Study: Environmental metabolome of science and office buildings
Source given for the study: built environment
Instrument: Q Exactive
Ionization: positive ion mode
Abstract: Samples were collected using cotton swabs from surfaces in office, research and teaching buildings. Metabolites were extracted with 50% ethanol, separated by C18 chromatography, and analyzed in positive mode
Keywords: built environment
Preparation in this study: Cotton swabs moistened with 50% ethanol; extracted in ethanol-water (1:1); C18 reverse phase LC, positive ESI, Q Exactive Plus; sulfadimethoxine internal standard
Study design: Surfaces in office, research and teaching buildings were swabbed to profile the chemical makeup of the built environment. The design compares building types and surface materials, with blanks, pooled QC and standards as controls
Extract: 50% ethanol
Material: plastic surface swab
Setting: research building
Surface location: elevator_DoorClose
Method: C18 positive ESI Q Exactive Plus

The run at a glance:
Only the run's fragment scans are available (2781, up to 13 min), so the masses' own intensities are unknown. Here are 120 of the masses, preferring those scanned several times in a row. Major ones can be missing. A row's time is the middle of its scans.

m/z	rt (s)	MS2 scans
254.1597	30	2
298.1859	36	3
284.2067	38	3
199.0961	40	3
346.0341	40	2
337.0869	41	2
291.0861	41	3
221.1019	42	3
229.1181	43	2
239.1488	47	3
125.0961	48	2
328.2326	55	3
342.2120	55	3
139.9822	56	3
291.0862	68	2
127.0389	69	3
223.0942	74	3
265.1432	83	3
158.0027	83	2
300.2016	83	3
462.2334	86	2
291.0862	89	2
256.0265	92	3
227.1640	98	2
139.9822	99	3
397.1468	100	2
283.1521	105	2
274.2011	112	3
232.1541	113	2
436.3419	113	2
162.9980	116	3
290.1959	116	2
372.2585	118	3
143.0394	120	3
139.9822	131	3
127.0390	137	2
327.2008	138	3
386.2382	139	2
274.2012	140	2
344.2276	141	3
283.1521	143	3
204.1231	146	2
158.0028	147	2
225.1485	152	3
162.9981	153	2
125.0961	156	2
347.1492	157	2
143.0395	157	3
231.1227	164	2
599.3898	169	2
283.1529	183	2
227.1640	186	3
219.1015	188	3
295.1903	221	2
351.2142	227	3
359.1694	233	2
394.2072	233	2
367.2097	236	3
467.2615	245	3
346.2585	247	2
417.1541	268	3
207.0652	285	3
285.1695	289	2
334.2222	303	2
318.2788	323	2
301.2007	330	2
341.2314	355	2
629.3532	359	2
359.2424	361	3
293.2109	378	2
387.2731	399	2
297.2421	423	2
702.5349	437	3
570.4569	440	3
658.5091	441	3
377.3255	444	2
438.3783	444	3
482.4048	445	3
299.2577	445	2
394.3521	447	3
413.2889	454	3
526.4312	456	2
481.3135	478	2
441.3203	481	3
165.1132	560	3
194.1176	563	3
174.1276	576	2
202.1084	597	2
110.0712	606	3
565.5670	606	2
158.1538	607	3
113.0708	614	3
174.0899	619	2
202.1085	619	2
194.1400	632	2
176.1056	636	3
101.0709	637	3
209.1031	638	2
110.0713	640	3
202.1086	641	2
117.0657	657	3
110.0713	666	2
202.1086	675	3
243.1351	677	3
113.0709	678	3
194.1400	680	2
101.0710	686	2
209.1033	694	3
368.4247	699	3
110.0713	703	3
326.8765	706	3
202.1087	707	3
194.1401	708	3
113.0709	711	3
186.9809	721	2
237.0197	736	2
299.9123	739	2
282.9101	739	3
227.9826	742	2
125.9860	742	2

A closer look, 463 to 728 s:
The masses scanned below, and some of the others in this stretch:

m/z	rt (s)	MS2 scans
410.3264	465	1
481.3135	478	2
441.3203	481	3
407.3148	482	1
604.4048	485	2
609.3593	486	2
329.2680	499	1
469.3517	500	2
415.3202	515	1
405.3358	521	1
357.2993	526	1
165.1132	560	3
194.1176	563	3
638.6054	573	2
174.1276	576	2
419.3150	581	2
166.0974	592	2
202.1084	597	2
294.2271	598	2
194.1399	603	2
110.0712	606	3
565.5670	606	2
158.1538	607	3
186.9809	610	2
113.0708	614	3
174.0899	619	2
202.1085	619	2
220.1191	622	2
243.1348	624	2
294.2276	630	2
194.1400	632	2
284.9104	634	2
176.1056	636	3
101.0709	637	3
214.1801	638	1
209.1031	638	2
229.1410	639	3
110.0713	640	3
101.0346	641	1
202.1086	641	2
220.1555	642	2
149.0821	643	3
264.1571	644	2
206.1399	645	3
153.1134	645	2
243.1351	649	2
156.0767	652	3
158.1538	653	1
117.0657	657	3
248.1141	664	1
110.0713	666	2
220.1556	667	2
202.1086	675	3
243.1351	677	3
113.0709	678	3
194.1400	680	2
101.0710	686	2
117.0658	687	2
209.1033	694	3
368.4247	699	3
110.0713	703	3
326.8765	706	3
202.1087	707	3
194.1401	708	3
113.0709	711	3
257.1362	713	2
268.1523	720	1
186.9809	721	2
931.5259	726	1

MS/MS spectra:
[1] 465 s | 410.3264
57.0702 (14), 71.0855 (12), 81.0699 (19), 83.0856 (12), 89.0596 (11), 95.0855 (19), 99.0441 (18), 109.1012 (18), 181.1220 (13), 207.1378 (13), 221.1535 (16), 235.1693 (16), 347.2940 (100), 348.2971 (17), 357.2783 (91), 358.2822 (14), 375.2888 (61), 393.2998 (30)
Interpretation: Likely formula C24H40O4 ([M+NH4]+, ion C24H44NO4+). (p = 0.99).
Peak assignments:
57.0702: C4H9+
71.0855: C5H11+
81.0699: C6H9+
83.0856: C6H11+
95.0855: C7H11+
99.0441: C5H7O2+
109.1012: C8H13+
181.1220: C11H17O2+
207.1378: C13H19O2+
221.1535: C14H21O2+
235.1693: C15H23O2+
347.2940: C23H39O2+ (CH5NO2 lost)
357.2783: C24H37O2+ (2 H2O + NH3 lost)
375.2888: C24H39O3+ (H2O + NH3 lost)
393.2998: C24H41O4+ (NH3 lost)

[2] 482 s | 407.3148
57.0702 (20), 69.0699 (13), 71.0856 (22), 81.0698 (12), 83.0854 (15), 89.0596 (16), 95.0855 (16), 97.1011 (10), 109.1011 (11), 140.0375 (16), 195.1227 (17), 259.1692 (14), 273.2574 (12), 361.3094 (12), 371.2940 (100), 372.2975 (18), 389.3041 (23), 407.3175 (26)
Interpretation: Likely formula C25H42O4 ([M+H]+, ion C25H43O4+). (p = 0.75).
Peak assignments:
57.0702: C4H9+
69.0699: C5H9+
71.0856: C5H11+
81.0698: C6H9+
83.0854: C6H11+
95.0855: C7H11+
97.1011: C7H13+
109.1011: C8H13+
273.2574: C20H33+
361.3094: C24H41O2+ (CH2O2 lost)
371.2940: C25H39O2+ (2 H2O lost)
389.3041: C25H41O3+ (H2O lost)
407.3175: C25H43O4+ precursor

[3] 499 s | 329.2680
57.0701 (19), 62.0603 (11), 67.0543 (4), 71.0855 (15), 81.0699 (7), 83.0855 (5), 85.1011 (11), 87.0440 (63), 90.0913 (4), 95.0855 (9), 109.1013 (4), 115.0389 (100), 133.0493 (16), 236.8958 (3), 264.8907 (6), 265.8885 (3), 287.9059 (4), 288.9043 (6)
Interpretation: Likely formula C19H36O4 ([M+H]+, ion C19H37O4+). (p = 0.96).
Peak assignments:
57.0701: C4H9+
71.0855: C5H11+
81.0699: C6H9+
83.0855: C6H11+
85.1011: C6H13+
87.0440: C4H7O2+
95.0855: C7H11+
115.0389: C5H7O3+
133.0493: C5H9O4+

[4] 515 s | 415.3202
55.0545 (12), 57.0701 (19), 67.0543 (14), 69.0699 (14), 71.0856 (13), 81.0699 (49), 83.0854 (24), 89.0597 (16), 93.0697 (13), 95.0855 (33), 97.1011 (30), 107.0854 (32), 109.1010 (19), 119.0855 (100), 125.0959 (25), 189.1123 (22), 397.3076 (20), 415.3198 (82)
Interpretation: The ion is C27H43O3+. (p = 1.00).
Peak assignments:
55.0545: C4H7+
57.0701: C4H9+
67.0543: C5H7+
69.0699: C5H9+
71.0856: C5H11+
81.0699: C6H9+
83.0854: C6H11+
93.0697: C7H9+
95.0855: C7H11+
97.1011: C7H13+
107.0854: C8H11+
109.1010: C8H13+
119.0855: C9H11+
125.0959: C8H13O+
415.3198: C27H43O3+ precursor

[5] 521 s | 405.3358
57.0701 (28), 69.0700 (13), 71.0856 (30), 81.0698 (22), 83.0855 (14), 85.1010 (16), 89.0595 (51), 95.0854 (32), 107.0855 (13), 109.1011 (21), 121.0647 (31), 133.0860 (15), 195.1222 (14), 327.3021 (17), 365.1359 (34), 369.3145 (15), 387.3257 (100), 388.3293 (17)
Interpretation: The ion is C26H45O3+. (p = 0.94).
Peak assignments:
57.0701: C4H9+
69.0700: C5H9+
71.0856: C5H11+
81.0698: C6H9+
83.0855: C6H11+
85.1010: C6H13+
95.0854: C7H11+
107.0855: C8H11+
109.1011: C8H13+
121.0647: C8H9O+
369.3145: C26H41O+ (2 H2O lost)
387.3257: C26H43O2+ (H2O lost)

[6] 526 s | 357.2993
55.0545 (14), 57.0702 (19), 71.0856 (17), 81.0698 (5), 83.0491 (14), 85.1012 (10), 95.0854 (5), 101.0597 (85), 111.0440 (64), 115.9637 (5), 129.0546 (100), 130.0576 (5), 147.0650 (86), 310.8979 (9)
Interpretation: Likely formula C21H40O4 ([M+H]+, ion C21H41O4+). (p = 0.99). Likely class: Fatty Acyls.
Peak assignments:
55.0545: C4H7+
57.0702: C4H9+
71.0856: C5H11+
81.0698: C6H9+
83.0491: C5H7O+
85.1012: C6H13+
95.0854: C7H11+
101.0597: C5H9O2+
111.0440: C6H7O2+
129.0546: C6H9O3+
147.0650: C6H11O4+

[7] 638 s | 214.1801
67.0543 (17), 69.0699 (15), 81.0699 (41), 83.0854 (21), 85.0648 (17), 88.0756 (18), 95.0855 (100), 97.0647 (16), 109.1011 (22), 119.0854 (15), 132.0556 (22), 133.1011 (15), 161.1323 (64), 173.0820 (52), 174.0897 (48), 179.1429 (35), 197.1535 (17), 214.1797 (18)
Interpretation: Likely formula C12H20O2 ([M+NH4]+, ion C12H24NO2+). (p = 0.76).
Peak assignments:
67.0543: C5H7+
69.0699: C5H9+
81.0699: C6H9+
83.0854: C6H11+
85.0648: C5H9O+
95.0855: C7H11+
97.0647: C6H9O+
109.1011: C8H13+
119.0854: C9H11+
133.1011: C10H13+
161.1323: C12H17+ (2 H2O + NH3 lost)
179.1429: C12H19O+ (H2O + NH3 lost)
197.1535: C12H21O2+ (NH3 lost)
214.1797: C12H24NO2+ precursor

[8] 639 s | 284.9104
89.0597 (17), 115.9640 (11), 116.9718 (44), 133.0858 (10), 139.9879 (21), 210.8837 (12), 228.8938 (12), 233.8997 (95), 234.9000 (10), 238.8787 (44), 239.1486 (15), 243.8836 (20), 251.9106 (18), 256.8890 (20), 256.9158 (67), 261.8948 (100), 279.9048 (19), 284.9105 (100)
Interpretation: Likely inorganic or metal-containing ion. (p = 0.80)

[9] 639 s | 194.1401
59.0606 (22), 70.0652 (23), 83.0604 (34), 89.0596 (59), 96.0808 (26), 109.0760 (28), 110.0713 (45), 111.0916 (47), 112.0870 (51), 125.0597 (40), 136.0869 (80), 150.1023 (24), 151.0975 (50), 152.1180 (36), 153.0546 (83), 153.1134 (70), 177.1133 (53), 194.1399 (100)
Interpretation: Tentative composition C9H16N5+. (p = 0.88).
Peak assignments:
59.0606: C2H7N2+
70.0652: C4H8N+
83.0604: C4H7N2+
96.0808: C6H10N+ (C3H6N4 lost)
109.0760: C6H9N2+ (C3H7N3 lost)
110.0713: C5H8N3+ (C4H8N2 lost)
111.0916: C6H11N2+ (C3H5N3 lost)
112.0870: C5H10N3+ (C4H6N2 lost)
136.0869: C7H10N3+ (C2H6N2 lost)
150.1023: C8H12N3+ (CH4N2 lost)
151.0975: C7H11N4+ (C2H5N lost)
152.1180: C8H14N3+ (CH2N2 lost)
153.1134: C7H13N4+ (C2H3N lost)
194.1399: C9H16N5+ precursor

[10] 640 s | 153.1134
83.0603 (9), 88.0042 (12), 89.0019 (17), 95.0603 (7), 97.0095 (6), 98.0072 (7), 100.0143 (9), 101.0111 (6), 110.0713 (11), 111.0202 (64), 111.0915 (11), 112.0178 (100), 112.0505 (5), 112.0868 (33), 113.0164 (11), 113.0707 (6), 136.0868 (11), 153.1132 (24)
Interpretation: The ion is C7H13N4+. A better scan would help confirm this. Some main peaks are unassigned, so the spectrum may be mixed.

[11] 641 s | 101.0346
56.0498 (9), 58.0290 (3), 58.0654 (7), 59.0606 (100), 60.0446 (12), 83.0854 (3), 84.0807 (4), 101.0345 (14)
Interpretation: Likely formula C3H4N2O2 ([M+H]+, ion C3H5N2O2+). Some main peaks are unassigned, so the spectrum may be mixed.

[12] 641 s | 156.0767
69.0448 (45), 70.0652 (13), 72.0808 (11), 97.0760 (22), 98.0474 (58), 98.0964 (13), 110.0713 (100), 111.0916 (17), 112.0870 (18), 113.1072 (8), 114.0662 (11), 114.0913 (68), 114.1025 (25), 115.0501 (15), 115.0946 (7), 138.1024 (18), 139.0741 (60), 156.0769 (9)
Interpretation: Tentatively histidine, NC(Cc1c[nH]cn1)C(=O)O (C6H9N3O2, [M+H]+). (p = 0.56).
Peak assignments:
69.0448: C3H5N2+ (C3H5NO2 lost)
70.0652: C4H8N+ (C2H2N2O2 lost)
72.0808: C4H10N+ (C2N2O2 lost)
97.0760: C5H9N2+ (CHNO2 lost)
110.0713: C5H8N3+ (CH2O2 lost)
112.0870: C5H10N3+ (CO2 lost)
114.0662: C4H8N3O+ (C2H2O lost)
115.0501: C4H7N2O2+ (C2H3N lost)
139.0741: C6H9N3O+•
156.0769: C6H10N3O2+ precursor
Chance of each structure for C6H9N3O2 [M+H]+:
histidine, NC(Cc1c[nH]cn1)C(=O)O 0.56
other 0.44

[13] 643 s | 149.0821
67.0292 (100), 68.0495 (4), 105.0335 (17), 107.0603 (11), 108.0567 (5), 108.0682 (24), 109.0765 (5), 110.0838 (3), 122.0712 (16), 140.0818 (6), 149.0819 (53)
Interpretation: Likely formula C7H8N4 ([M+H]+, ion C7H9N4+). (p = 0.80).
Peak assignments:
67.0292: C3H3N2+ (C4H6N2 lost)
68.0495: C4H6N+ (C3H3N3 lost)
107.0603: C6H7N2+ (CH2N2 lost)
108.0682: C6H8N2+•
109.0765: C6H9N2+ (CN2 lost)
122.0712: C6H8N3+ (HCN lost)
149.0819: C7H9N4+ precursor
Chance of each structure for C7H8N4 [M+H]+:
(4,6-Dimethylpyrimidin-2-yl)cyanamide, Cc1cc(C)nc(NC#N)n1 0.09
(2,6-dimethylpyrimidin-4-yl)cyanamide, Cc1cc(NC#N)nc(C)n1 0.09
5,7-dimethyl-[1,2,4]triazolo[1,5-a]pyrimidine, Cc1cc(C)n2ncnc2n1 0.06
other 0.76

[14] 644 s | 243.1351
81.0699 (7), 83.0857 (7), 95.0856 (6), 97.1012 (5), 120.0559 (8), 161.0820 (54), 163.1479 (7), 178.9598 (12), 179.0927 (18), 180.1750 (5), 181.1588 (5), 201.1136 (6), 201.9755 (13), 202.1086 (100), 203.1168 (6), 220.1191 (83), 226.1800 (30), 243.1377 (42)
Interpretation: The ion is C12H15N6+. This ion alone may not settle the call.

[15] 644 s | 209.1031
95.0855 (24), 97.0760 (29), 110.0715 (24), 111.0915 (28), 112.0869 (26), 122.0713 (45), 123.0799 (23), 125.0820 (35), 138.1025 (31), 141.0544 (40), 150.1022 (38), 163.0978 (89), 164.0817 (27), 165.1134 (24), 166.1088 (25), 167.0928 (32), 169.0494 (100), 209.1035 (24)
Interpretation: Tentative composition C9H13N4O2+. A better scan would help confirm this. (p = 0.76).
Peak assignments:
95.0855: C7H11+
97.0760: C5H9N2+
110.0715: C5H8N3+ (C4H5NO2 lost)
111.0915: C6H11N2+ (C3H2N2O2 lost)
112.0869: C5H10N3+ (C4H3NO2 lost)
122.0713: C6H8N3+ (C3H5NO2 lost)
125.0820: C5H9N4+ (C4H4O2 lost)
138.1025: C7H12N3+ (C2HNO2 lost)
150.1022: C8H12N3+ (CHNO2 lost)
163.0978: C8H11N4+ (CH2O2 lost)
164.0817: C8H10N3O+ (CH3NO lost)
165.1134: C8H13N4+ (CO2 lost)
167.0928: C7H11N4O+ (C2H2O lost)
209.1035: C9H13N4O2+ precursor

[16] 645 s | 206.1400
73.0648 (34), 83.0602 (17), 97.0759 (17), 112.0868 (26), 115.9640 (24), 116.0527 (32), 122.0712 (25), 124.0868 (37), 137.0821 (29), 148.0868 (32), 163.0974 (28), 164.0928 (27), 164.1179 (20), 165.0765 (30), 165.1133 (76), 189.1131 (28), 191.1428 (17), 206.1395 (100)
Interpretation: Tentative composition C10H16N5+. A better scan would help confirm this. (p = 0.86).
Peak assignments:
83.0602: C4H7N2+
97.0759: C5H9N2+
112.0868: C5H10N3+ (C5H6N2 lost)
122.0712: C6H8N3+ (C4H8N2 lost)
124.0868: C6H10N3+ (C4H6N2 lost)
137.0821: C6H9N4+ (C4H7N lost)
148.0868: C8H10N3+ (C2H6N2 lost)
163.0974: C8H11N4+ (C2H5N lost)
164.0928: C7H10N5+ (C3H6 lost)
164.1179: C9H14N3+ (CH2N2 lost)
165.1133: C8H13N4+ (C2H3N lost)
189.1131: C10H13N4+ (NH3 lost)
206.1395: C10H16N5+ precursor

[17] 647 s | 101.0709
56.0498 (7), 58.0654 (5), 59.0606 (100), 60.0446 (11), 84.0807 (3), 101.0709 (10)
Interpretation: Likely formula C4H8N2O ([M+H]+, ion C4H9N2O+). (p = 0.80).
Peak assignments:
56.0498: C3H6N+ (CH3NO lost)
58.0654: C3H8N+ (HNCO lost)
59.0606: C2H7N2+ (C2H2O lost)
60.0446: C2H6NO+ (C2H3N lost)
101.0709: C4H9N2O+ precursor

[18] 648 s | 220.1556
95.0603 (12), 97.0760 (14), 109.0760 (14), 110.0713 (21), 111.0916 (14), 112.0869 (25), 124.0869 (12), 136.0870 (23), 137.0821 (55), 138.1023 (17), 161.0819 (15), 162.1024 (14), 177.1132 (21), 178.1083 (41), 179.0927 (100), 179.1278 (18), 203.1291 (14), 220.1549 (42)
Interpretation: Tentative composition C11H18N5+. (p = 0.52).
Peak assignments:
95.0603: C5H7N2+
97.0760: C5H9N2+
109.0760: C6H9N2+
110.0713: C5H8N3+
111.0916: C6H11N2+
112.0869: C5H10N3+
124.0869: C6H10N3+ (C5H8N2 lost)
136.0870: C7H10N3+ (C4H8N2 lost)
137.0821: C6H9N4+ (C5H9N lost)
138.1023: C7H12N3+ (C4H6N2 lost)
161.0819: C8H9N4+ (C3H9N lost)
162.1024: C9H12N3+ (C2H6N2 lost)
178.1083: C8H12N5+ (C3H6 lost)
203.1291: C11H15N4+ (NH3 lost)
220.1549: C11H18N5+ precursor

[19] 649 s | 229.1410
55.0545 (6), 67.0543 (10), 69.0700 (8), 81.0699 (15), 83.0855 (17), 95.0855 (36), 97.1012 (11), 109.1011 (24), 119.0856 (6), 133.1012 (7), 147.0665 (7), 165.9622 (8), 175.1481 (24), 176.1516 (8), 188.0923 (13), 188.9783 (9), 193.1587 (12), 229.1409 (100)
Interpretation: Unassigned.

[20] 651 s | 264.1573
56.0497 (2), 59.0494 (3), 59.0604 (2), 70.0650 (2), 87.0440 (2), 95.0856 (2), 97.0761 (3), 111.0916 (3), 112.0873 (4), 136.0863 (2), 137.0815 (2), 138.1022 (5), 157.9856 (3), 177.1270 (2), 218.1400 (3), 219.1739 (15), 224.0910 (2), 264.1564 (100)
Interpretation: Small ions: 111.0916 C6H11N2+, 97.0761 C5H9N2+, 95.0856 C7H11+, 87.0440 C4H7O2+, 70.0650 C4H8N+, 59.0604 C2H7N2+, 59.0494 C3H7O+, 56.0497 C3H6N+.

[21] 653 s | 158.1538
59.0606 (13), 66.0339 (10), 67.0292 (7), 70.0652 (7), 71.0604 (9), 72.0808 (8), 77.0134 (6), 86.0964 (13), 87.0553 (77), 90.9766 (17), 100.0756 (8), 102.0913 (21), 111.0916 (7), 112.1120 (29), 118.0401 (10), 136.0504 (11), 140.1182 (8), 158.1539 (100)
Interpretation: Likely formula C9H19NO ([M+H]+, ion C9H20NO+).

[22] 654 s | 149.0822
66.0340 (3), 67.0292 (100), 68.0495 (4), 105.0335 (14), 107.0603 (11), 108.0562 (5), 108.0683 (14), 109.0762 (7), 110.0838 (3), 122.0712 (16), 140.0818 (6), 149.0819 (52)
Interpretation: Likely formula C7H8N4 ([M+H]+, ion C7H9N4+). (p = 0.80).
Peak assignments:
67.0292: C3H3N2+ (C4H6N2 lost)
107.0603: C6H7N2+ (CH2N2 lost)
108.0562: C5H6N3+ (C2H3N lost)
108.0683: C6H8N2+•
109.0762: C6H9N2+ (CN2 lost)
122.0712: C6H8N3+ (HCN lost)
149.0819: C7H9N4+ precursor
Chance of each structure for C7H8N4 [M+H]+:
(4,6-Dimethylpyrimidin-2-yl)cyanamide, Cc1cc(C)nc(NC#N)n1 0.09
(2,6-dimethylpyrimidin-4-yl)cyanamide, Cc1cc(NC#N)nc(C)n1 0.09
5,7-dimethyl-[1,2,4]triazolo[1,5-a]pyrimidine, Cc1cc(C)n2ncnc2n1 0.06
other 0.76

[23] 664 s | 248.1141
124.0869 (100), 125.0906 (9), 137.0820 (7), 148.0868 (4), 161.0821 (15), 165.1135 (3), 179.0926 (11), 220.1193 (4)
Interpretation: Tentative composition C11H14N5O2+. (p = 0.61).
Peak assignments:
124.0869: C6H10N3+
137.0820: C6H9N4+
161.0821: C8H9N4+ (C3H5NO2 lost)
179.0926: C8H11N4O+ (C3H3NO lost)
220.1193: C10H14N5O+ (CO lost)

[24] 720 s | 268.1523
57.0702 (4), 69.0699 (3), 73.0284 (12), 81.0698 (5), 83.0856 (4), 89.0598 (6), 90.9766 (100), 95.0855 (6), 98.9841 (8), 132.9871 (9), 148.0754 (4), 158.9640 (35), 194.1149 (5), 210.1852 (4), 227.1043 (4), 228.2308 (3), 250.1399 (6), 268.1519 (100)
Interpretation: Small ions: 95.0855 C7H11+, 89.0598 C4H9O2+, 81.0698 C6H9+, 73.0284 C3H5O2+.

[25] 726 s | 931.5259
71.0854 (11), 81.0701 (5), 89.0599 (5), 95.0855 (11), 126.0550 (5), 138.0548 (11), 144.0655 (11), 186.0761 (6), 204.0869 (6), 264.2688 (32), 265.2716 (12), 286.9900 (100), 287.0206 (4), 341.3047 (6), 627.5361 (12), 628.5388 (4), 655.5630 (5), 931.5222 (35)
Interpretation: Small ions: 144.0655 C6H10NO3+, 138.0548 C7H8NO2+, 95.0855 C7H11+, 71.0854 C5H11+.

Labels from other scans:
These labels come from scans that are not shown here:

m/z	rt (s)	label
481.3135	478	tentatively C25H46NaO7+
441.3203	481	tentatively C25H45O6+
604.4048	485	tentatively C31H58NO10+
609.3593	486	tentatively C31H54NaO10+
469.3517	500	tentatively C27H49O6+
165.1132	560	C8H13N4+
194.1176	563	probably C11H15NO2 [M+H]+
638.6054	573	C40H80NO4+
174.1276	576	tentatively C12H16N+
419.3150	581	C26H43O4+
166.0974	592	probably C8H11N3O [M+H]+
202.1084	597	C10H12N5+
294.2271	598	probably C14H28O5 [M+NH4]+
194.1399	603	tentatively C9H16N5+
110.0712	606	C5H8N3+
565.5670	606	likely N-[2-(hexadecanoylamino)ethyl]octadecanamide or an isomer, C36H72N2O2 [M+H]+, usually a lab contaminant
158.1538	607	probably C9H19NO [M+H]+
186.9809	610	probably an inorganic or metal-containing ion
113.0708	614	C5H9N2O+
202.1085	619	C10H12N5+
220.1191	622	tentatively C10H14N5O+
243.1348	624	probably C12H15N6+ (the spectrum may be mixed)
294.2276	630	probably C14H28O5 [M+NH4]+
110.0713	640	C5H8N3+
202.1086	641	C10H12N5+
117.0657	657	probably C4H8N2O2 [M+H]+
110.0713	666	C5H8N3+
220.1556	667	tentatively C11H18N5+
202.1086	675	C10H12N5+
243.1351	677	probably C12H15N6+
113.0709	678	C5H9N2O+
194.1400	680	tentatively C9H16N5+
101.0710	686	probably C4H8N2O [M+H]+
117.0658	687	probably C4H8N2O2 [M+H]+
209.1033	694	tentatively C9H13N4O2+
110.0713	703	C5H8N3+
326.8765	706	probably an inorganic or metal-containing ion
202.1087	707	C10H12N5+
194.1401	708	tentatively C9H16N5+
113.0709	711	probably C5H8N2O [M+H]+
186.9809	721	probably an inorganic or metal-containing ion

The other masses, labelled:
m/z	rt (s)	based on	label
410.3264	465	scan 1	probably C24H40O4 [M+NH4]+
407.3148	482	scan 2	probably C25H42O4 [M+H]+
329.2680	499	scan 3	probably C19H36O4 [M+H]+
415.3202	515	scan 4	C27H43O3+
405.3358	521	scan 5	C26H45O3+
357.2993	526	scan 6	probably C21H40O4 [M+H]+
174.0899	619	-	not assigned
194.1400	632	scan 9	tentatively C9H16N5+
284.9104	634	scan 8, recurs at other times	probably an inorganic or metal-containing ion (perhaps background, or a peak's tail)
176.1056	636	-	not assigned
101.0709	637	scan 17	probably C4H8N2O [M+H]+
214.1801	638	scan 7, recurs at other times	probably C12H20O2 [M+NH4]+ (perhaps background, or a peak's tail)
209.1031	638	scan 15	tentatively C9H13N4O2+
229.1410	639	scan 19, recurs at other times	not assigned (perhaps background, or a peak's tail)
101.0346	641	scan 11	probably C3H4N2O2 [M+H]+ (the spectrum may be mixed)
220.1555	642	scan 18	tentatively C11H18N5+
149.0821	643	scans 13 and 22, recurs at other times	probably C7H8N4 [M+H]+ (perhaps background, or a peak's tail)
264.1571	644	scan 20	not assigned
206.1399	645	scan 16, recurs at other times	tentatively C10H16N5+ (perhaps background, or a peak's tail)
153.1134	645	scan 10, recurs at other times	probably C7H13N4+ (the spectrum may be mixed) (perhaps background, or a peak's tail)
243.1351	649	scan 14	probably C12H15N6+
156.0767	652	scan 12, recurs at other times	tentatively histidine, C6H9N3O2 [M+H]+ (perhaps background, or a peak's tail)
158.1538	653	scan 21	probably C9H19NO [M+H]+
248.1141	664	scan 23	tentatively C11H14N5O2+
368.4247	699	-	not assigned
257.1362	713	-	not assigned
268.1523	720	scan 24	not assigned
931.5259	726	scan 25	not assigned